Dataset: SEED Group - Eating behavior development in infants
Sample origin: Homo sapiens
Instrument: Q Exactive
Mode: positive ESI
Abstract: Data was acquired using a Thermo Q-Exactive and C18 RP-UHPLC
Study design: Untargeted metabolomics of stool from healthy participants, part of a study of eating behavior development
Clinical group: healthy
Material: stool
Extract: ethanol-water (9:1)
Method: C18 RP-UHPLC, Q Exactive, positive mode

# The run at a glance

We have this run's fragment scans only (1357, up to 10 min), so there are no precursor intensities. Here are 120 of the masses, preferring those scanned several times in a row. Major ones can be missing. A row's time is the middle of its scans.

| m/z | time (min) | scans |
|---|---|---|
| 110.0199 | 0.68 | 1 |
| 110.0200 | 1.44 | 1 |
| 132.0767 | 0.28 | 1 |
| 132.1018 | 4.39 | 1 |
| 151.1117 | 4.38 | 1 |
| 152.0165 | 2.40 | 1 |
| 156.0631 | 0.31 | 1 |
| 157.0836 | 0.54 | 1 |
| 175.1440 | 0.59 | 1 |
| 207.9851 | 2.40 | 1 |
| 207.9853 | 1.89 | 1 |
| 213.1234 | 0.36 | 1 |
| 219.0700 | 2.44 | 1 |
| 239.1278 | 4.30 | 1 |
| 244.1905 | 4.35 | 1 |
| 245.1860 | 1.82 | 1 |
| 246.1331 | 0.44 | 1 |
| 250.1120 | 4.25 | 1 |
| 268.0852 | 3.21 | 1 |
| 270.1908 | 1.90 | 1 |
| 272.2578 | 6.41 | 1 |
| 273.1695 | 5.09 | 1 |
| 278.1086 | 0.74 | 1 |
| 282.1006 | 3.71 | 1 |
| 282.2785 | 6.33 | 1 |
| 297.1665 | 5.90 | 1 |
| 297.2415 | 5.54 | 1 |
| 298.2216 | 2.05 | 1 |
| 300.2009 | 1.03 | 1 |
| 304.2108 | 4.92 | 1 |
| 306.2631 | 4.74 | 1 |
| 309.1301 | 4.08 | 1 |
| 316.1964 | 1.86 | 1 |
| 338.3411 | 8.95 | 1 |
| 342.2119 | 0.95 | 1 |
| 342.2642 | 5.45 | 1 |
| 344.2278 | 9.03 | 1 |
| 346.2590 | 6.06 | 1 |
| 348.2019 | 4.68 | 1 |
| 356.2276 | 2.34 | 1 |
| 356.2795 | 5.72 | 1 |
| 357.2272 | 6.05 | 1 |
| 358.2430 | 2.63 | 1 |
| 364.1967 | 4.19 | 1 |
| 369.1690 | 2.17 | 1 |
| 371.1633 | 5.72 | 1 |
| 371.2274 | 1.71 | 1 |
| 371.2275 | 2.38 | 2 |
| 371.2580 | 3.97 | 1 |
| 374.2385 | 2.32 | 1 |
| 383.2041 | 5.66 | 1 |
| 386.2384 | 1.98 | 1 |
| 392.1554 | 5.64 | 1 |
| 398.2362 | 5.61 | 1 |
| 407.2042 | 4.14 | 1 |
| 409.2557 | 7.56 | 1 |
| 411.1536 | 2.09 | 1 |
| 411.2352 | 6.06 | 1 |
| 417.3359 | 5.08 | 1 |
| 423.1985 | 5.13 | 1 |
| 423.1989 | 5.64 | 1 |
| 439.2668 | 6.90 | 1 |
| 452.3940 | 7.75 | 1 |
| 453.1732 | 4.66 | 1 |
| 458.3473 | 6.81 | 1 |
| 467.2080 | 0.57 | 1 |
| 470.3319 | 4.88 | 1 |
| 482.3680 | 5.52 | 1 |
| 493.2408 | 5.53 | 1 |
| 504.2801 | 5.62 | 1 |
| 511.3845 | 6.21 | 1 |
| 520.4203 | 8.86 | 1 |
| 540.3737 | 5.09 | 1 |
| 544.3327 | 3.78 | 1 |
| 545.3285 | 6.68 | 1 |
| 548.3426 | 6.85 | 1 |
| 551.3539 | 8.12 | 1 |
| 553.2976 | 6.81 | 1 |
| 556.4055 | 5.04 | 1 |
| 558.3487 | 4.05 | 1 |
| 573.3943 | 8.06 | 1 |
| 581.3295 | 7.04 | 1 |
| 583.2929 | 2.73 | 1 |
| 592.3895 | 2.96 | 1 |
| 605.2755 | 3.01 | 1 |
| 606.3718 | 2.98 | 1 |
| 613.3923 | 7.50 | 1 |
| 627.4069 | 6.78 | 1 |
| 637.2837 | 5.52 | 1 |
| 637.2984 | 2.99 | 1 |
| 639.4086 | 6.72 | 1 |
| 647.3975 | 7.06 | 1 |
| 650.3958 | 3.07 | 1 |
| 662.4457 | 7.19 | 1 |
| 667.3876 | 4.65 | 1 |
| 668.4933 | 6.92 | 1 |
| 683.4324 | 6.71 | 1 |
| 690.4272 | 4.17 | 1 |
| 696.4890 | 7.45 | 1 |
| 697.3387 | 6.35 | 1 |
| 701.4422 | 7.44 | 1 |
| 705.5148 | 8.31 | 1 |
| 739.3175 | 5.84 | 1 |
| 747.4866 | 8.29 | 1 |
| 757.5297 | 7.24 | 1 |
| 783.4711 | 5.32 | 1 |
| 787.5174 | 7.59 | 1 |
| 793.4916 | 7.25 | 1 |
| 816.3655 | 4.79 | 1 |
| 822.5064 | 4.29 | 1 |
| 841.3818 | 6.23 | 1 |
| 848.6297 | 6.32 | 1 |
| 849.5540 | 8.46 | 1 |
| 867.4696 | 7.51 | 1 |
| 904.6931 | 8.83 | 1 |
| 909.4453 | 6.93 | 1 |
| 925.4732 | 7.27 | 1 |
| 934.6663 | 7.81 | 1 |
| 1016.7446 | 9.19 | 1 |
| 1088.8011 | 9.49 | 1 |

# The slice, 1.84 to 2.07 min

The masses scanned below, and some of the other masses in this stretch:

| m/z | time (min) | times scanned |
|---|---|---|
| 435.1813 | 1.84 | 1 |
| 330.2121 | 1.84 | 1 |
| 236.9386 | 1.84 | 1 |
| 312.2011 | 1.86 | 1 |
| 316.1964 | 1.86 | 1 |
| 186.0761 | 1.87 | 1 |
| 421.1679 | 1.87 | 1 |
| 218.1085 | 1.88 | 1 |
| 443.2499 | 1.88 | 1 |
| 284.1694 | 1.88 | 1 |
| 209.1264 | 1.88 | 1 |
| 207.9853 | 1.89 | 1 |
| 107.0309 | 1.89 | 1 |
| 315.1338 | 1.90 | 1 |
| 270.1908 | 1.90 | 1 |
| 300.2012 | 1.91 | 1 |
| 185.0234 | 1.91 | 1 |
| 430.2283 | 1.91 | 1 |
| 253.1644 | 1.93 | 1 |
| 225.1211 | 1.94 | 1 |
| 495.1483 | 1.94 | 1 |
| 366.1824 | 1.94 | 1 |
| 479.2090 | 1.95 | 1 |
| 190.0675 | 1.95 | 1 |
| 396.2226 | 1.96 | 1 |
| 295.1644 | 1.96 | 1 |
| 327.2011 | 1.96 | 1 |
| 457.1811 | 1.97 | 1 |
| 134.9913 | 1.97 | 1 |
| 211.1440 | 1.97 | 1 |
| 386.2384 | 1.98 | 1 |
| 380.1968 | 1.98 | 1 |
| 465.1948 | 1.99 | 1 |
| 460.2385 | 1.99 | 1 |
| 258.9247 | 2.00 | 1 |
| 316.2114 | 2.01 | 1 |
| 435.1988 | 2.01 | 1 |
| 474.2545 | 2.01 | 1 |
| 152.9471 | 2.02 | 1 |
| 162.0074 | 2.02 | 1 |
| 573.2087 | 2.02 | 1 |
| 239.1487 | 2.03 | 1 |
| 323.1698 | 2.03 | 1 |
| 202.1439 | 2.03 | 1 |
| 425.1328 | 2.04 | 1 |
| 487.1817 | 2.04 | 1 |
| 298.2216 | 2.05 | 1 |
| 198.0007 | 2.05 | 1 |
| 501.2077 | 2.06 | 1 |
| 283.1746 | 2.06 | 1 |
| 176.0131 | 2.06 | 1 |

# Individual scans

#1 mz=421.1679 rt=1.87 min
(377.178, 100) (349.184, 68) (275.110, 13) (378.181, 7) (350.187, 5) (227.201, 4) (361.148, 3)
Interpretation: Likely formula C16H30O11 ([M+Na]+, ion C16H30NaO11+).
Assigned peaks: 275.110 C10H20NaO7+; 349.184 C14H30NaO8+ (C2O3 lost); 377.178 C15H30NaO9+ (CO2 lost)
Structure candidates for C16H30O11 [M+Na]+, most likely first: O=C(O)C(=O)OCCOCCOCCOCCOCCOCCOCCO (in silico): 20%; other: 80%

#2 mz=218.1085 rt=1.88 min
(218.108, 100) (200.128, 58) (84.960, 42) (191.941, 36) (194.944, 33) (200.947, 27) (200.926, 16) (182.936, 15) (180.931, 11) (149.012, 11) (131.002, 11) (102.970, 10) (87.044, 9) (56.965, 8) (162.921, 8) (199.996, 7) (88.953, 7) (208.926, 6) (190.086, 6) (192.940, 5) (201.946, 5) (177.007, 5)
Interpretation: Not annotated.

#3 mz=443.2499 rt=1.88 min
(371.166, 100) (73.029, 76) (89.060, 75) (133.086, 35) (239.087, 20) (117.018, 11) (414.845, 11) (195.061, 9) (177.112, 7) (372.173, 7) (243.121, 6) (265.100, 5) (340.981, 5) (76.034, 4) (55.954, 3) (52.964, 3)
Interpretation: Likely formula C20H34N4O7 ([M+H]+, ion C20H35N4O7+). This scan alone may not settle the call.
Assigned peaks: 73.029 C3H5O2+; 89.060 C4H9O2+; 117.018 C4H5O4+; 177.112 C8H17O4+; 195.061 C5H11N2O6+; 239.087 C7H15N2O7+

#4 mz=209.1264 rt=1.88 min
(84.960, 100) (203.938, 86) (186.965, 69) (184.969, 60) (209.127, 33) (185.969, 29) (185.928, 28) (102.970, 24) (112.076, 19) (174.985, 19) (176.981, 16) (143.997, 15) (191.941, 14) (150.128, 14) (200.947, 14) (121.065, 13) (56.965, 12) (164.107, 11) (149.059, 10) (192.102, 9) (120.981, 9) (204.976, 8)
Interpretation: Low-mass fragments fit 112.076 C6H10NO+.

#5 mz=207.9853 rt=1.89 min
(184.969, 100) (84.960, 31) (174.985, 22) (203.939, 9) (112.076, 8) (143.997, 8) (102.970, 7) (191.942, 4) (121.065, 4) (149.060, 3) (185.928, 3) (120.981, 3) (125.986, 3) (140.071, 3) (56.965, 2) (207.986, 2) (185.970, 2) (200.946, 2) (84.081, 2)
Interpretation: Probably not a sample metabolite as such: calcium adduct ion, CaC6H6N3OS+.

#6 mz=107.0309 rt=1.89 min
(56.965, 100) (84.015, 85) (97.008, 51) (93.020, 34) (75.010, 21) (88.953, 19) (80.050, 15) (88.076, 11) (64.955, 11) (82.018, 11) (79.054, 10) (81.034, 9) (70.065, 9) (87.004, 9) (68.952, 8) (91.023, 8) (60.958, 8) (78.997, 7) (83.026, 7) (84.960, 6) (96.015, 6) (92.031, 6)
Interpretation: Unknown.

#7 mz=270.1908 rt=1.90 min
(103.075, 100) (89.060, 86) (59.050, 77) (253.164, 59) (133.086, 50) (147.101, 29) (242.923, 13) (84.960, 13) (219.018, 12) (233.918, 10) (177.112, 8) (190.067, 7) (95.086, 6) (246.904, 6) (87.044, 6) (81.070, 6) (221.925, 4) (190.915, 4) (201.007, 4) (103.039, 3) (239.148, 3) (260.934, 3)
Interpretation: 2,5,8,11,14-Pentaoxahexadecan-16-ol, COCCOCCOCCOCCOCCO; C11H24O6, [M+NH4]+. No standard was run.
Assigned peaks: 59.050 C3H7O+; 81.070 C6H9+; 87.044 C4H7O2+; 89.060 C4H9O2+; 95.086 C7H11+; 103.075 C5H11O2+; 147.101 C7H15O3+; 177.112 C8H17O4+; 253.164 C11H25O6+ (NH3 lost)
Structure candidates for C11H24O6 [M+NH4]+, most likely first: 2,5,8,11,14-Pentaoxahexadecan-16-ol, COCCOCCOCCOCCOCCO: 91%; other: 9%

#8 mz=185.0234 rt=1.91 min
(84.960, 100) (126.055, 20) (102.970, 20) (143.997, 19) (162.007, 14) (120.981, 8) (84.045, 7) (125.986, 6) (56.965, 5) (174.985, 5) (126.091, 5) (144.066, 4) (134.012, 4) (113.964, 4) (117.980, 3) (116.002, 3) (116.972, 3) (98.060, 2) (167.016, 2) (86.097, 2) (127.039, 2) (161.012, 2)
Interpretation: Probably not a sample metabolite as such: calcium adduct ion, CaC5H9N2O3+.

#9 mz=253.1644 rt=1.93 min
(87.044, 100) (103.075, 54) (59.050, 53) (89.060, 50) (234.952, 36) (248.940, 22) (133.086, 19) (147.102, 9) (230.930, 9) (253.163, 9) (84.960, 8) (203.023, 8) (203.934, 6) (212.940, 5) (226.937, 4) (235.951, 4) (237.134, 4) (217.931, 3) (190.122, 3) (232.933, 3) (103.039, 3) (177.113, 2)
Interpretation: Elutes with scan 7, and the two masses fit one molecule, C11H24O6, as [M+NH4]+ there and [M+H]+ here. Tentatively 2,5,8,11,14-Pentaoxahexadecan-16-ol, COCCOCCOCCOCCOCCO (C11H24O6, [M+H]+).
Assigned peaks: 59.050 C3H7O+; 87.044 C4H7O2+; 89.060 C4H9O2+; 103.075 C5H11O2+; 147.102 C7H15O3+; 253.163 C11H25O6+ (precursor)
Structure candidates for C11H24O6 [M+H]+, most likely first: 2,5,8,11,14-Pentaoxahexadecan-16-ol, COCCOCCOCCOCCOCCO: 55%; other: 45%

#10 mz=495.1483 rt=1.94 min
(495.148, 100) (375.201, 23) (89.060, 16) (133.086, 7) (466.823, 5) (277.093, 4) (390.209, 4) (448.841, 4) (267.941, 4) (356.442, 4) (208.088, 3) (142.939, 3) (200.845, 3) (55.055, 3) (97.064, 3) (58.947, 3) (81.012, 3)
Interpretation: Ion formula probably C21H28NaO12+. This scan alone may not settle the call.

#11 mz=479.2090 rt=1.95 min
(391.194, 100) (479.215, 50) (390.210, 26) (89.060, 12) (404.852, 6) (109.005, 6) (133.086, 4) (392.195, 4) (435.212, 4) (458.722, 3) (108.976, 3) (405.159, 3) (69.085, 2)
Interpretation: Likely formula C19H36O12 ([M+Na]+, ion C19H36NaO12+). Another ion of the same compound would help confirm this.
Assigned peaks: 89.060 C4H9O2+; 391.194 C16H32NaO9+ (C3H4O3 lost); 479.215 C19H36NaO12+ (precursor)

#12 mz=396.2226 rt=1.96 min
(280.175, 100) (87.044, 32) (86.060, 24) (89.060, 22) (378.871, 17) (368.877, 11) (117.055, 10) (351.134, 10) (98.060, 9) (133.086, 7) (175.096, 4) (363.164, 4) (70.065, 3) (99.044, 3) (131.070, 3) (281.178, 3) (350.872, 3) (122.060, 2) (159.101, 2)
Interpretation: Ion formula probably C17H34NO9+.
Assigned peaks: 86.060 C4H8NO+; 87.044 C4H7O2+; 89.060 C4H9O2+; 98.060 C5H8NO+; 117.055 C5H9O3+; 175.096 C8H15O4+; 280.175 C12H26NO6+

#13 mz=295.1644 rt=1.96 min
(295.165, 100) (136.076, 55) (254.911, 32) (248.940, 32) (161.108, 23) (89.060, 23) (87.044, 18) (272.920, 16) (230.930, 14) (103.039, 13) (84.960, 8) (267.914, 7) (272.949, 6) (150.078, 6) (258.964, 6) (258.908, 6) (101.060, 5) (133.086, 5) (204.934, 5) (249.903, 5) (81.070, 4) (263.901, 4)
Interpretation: Likely formula C15H22N2O4 ([M+H]+, ion C15H23N2O4+). This scan alone may not settle the call.
Assigned peaks: 81.070 C6H9+; 87.044 C4H7O2+; 101.060 C5H9O2+; 103.039 C4H7O3+; 136.076 C8H10NO+; 161.108 C10H13N2+; 295.165 C15H23N2O4+ (precursor)
Structure candidates for C15H22N2O4 [M+H]+, most likely first: H-Tyr-Leu-OH, CC(C)CC(NC(=O)C(N)Cc1ccc(O)cc1)C(=O)O: 12%; other: 88%

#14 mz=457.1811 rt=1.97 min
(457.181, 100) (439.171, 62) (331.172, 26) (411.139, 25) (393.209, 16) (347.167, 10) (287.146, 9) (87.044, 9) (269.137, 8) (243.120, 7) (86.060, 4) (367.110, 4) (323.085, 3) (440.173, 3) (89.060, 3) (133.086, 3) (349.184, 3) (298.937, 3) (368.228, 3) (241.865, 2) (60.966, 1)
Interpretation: Precursor loses H2O to 439.171, C2H6O to 411.139. Low-mass fragments fit 89.060 C4H9O2+, 87.044 C4H7O2+, 86.060 C4H8NO+.

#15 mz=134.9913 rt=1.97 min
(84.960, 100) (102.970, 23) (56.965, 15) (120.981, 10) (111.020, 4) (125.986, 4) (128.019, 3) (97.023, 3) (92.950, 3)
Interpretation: Likely inorganic or metal-containing ion. This scan alone may not settle the call.

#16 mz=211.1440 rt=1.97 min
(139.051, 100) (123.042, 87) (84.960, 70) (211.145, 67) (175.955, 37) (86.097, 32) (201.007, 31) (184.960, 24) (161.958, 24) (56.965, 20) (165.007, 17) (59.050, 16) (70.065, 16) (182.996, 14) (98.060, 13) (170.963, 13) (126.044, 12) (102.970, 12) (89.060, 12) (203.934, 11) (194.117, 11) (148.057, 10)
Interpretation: Likely formula C11H15NO2 ([M+NH4]+, ion C11H19N2O2+). Much of the strong signal is not assigned to this ion.

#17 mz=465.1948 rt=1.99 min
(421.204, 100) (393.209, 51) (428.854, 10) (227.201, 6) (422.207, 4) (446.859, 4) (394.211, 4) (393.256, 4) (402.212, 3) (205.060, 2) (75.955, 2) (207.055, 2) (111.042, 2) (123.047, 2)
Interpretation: Likely formula C18H34O12 ([M+Na]+, ion C18H34NaO12+). Class: Carboxylic acids and derivatives. Another ion of the same compound would help confirm this.
Assigned peaks: 227.201 C14H27O2+; 393.209 C16H34NaO9+ (C2O3 lost); 421.204 C17H34NaO10+ (CO2 lost)

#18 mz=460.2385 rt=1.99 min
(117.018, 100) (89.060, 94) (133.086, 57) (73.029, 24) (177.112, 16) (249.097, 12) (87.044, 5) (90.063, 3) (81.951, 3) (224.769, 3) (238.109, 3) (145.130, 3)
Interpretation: Appears at about the same time as scan 17, and the two masses fit one molecule, C18H34O12, as [M+Na]+ there and [M+NH4]+ here. Tentatively bis[2-[2-[2-(2-hydroxyethoxy)ethoxy]ethoxy]ethyl], O=C(OCCOCCOCCOCCO)C(=O)OCCOCCOCCOCCO (C18H34O12, [M+NH4]+). Class: Carboxylic acids and derivatives.
Assigned peaks: 73.029 C3H5O2+; 87.044 C4H7O2+; 89.060 C4H9O2+; 117.018 C4H5O4+; 177.112 C8H17O4+; 249.097 C10H17O7+
Structure candidates for C18H34O12 [M+NH4]+, most likely first: bis[2-[2-[2-(2-hydroxyethoxy)ethoxy]ethoxy]ethyl], O=C(OCCOCCOCCOCCO)C(=O)OCCOCCOCCOCCO: 50%; O=C(O)C(=O)OCCOCCOCCOCCOCCOCCOCCOCCO (in silico): 3%; other: 47%

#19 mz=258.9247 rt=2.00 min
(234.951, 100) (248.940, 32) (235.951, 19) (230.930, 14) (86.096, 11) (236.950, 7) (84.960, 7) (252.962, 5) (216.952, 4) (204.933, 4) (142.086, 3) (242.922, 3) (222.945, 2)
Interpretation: Likely inorganic or metal-containing ion.

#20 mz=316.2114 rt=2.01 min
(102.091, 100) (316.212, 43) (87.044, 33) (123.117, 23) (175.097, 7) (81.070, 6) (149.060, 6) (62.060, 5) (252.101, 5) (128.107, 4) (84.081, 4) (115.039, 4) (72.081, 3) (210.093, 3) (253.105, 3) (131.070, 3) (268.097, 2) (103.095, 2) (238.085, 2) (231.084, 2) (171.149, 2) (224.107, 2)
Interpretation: Likely formula C16H29NO5 ([M+H]+, ion C16H30NO5+).
Assigned peaks: 62.060 C2H8NO+; 81.070 C6H9+; 87.044 C4H7O2+; 102.091 C5H12NO+; 123.117 C9H15+; 128.107 C7H14NO+; 149.060 C9H9O2+; 175.097 C8H15O4+; 316.212 C16H30NO5+ (precursor)
Structure candidates for C16H29NO5 [M+H]+, most likely first: COC(=O)CCC(=O)OCCN1C(C)(C)CC(O)CC1(C)C: 22%; CC1(C)CC(OC(=O)CCCC(=O)O)CC(C)(C)N1CCO (in silico): 9%; C=C(CC(=O)OC)OOCCN1C(C)(C)CC(O)CC1(C)C: 6%; other: 63%

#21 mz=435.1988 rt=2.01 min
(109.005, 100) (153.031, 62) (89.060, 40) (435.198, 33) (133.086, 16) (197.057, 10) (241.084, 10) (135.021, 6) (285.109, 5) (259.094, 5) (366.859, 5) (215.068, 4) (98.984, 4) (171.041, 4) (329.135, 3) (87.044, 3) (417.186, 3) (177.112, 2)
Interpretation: Candidate ion formulas, none certain: C16H36O11P+ 0.61; C21H32NaO8+ 0.39. If right, neutral C16H35O11P, [M+H]+. Assuming C16H36O11P+: assigned ions: 285.109 C10H22O7P+, 259.094 C8H20O7P+, 241.084 C8H18O6P+, 215.068 C6H16O6P+, 197.057 C6H14O5P+, 153.031 C4H10O4P+, 135.021 C4H8O3P+, 109.005 C2H6O3P+, 98.984 H4O4P+, 89.060 C4H9O2+.

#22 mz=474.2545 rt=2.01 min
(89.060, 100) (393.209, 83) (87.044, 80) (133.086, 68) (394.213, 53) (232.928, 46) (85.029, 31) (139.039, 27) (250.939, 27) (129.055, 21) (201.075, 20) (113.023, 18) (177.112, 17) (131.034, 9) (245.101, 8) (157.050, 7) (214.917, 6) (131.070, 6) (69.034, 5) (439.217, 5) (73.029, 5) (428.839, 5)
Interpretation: Appears at about the same time as scan 11, and the two masses fit one molecule, C19H36O12, as [M+Na]+ there and [M+NH4]+ here. So this ion is probably C19H40NO12+.
Assigned peaks: 69.034 C4H5O+; 73.029 C3H5O2+; 85.029 C4H5O2+; 87.044 C4H7O2+; 89.060 C4H9O2+; 113.023 C5H5O3+; 129.055 C6H9O3+; 131.034 C5H7O4+; 131.070 C6H11O3+; 139.039 C7H7O3+; 157.050 C7H9O4+; 177.112 C8H17O4+; 201.075 C9H13O5+; 245.101 C11H17O6+; 439.217 C19H35O11+ (H2O + NH3 lost)
Structure candidates for C19H36O12 [M+NH4]+, most likely first: O=C(CC(=O)OCCOCCOCCOCCO)OCCOCCOCCOCCO: 26%; O=C(CCC(O)C(=O)OCCOCCOCCOCCO)OCCOCCOCCO (in silico): 6%; other: 68%

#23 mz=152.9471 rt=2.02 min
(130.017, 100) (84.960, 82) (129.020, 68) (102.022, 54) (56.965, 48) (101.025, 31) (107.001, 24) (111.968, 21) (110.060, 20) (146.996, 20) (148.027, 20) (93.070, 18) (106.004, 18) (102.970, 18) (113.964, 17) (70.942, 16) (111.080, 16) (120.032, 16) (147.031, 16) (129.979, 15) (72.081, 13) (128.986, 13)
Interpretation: No confident match or formula.

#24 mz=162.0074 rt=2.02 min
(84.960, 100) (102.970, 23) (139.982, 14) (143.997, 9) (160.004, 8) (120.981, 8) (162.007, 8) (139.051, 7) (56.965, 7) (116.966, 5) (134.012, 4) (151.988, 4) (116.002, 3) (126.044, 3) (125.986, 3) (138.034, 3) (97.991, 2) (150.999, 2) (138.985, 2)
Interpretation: Likely metal adduct ion.

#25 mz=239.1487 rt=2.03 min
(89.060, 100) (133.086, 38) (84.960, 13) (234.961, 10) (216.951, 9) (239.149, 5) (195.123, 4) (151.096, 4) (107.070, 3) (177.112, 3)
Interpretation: [M+H]+ of C10H22O6, probably pentaethylene glycol, OCCOCCOCCOCCOCCO. Class: Organooxygen compounds.
Assigned peaks: 89.060 C4H9O2+; 195.123 C8H19O5+ (C2H4O lost); 239.149 C10H23O6+ (precursor)
Structure candidates for C10H22O6 [M+H]+, most likely first: pentaethylene glycol, OCCOCCOCCOCCOCCO: 87%; other: 13%

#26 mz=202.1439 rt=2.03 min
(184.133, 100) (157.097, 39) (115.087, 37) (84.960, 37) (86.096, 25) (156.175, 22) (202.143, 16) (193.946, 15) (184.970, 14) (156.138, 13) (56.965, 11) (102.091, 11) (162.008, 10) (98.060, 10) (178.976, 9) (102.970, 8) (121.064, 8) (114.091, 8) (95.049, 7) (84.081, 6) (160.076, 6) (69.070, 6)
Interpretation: Ion formula probably C10H20NO3+.

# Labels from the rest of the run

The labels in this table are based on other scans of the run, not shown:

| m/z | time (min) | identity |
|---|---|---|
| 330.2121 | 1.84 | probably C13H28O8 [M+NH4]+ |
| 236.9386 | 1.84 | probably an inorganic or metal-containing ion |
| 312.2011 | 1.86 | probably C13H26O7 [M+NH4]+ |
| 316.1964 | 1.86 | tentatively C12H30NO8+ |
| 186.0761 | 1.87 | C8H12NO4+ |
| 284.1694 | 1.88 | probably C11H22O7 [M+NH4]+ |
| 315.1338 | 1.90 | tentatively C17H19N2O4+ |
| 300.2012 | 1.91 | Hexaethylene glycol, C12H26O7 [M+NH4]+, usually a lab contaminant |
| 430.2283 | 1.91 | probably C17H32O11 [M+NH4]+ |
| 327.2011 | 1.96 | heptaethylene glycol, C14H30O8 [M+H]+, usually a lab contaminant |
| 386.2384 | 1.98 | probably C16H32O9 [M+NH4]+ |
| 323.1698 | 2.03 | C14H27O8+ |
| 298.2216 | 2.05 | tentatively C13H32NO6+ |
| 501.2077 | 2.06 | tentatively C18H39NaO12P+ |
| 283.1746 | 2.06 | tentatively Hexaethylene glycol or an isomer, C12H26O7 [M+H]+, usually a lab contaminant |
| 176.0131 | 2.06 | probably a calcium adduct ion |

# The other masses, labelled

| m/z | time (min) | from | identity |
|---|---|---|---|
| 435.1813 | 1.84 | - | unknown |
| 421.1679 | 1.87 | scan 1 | probably C16H30O11 [M+Na]+ |
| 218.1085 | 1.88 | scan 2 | unknown |
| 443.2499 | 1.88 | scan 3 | probably C20H34N4O7 [M+H]+ |
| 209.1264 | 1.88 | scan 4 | unknown |
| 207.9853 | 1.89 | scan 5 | probably a calcium adduct ion |
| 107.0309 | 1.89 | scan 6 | unknown |
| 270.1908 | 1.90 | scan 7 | 2,5,8,11,14-Pentaoxahexadecan-16-ol, C11H24O6 [M+NH4]+, usually a lab contaminant |
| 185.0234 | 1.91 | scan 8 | probably a calcium adduct ion |
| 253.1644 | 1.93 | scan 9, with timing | probably [M+H]+ of the molecule that gives 270.1908 (2,5,8,11,14-Pentaoxahexadecan-16-ol), usually a lab contaminant |
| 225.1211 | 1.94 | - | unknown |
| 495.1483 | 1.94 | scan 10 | tentatively C21H28NaO12+ |
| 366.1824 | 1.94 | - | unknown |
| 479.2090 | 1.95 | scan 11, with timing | probably [M+Na]+ of the molecule that gives 474.2545 (C19H36O12) |
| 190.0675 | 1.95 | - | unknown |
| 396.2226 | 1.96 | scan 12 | tentatively C17H34NO9+ |
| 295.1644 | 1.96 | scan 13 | probably C15H22N2O4 [M+H]+ |
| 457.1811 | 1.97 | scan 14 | unknown |
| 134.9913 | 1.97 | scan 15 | probably an inorganic or metal-containing ion |
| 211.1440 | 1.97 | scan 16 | probably C11H15NO2 [M+NH4]+ (the spectrum may be mixed) |
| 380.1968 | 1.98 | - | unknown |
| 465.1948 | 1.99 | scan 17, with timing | probably [M+Na]+ of the molecule that gives 460.2385 (C18H34O12), usually a lab contaminant |
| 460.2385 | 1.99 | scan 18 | tentatively bis[2-[2-[2-(2-hydroxyethoxy)ethoxy]ethoxy]ethyl], C18H34O12 [M+NH4]+, usually a lab contaminant |
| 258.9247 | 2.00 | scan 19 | probably an inorganic or metal-containing ion |
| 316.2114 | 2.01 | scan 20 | probably C16H29NO5 [M+H]+ |
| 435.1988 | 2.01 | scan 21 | unknown |
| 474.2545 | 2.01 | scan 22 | probably C19H36O12 [M+NH4]+ |
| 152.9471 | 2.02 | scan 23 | unknown |
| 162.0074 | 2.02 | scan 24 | probably a metal adduct ion |
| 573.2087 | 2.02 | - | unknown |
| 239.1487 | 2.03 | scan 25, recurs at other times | likely pentaethylene glycol, C10H22O6 [M+H]+, usually a lab contaminant (perhaps background, or a peak's tail) |
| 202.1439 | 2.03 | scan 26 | tentatively C10H20NO3+ |
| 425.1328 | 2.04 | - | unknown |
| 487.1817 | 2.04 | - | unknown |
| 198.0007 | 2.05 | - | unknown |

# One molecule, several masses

- At 1.90 min, 2 masses probably come from one molecule, 2,5,8,11,14-Pentaoxahexadecan-16-ol (C11H24O6), usually a lab contaminant: 270.1908 [M+NH4]+ and 253.1644 [M+H]+.
- At 1.99 min, 2 masses probably come from one molecule, tentatively bis[2-[2-[2-(2-hydroxyethoxy)ethoxy]ethoxy]ethyl] (C18H34O12), usually a lab contaminant: 460.2385 [M+NH4]+ and 465.1948 [M+Na]+.
- At 2.01 min, 2 masses probably come from one molecule, C19H36O12: 474.2545 [M+NH4]+ and 479.2090 [M+Na]+.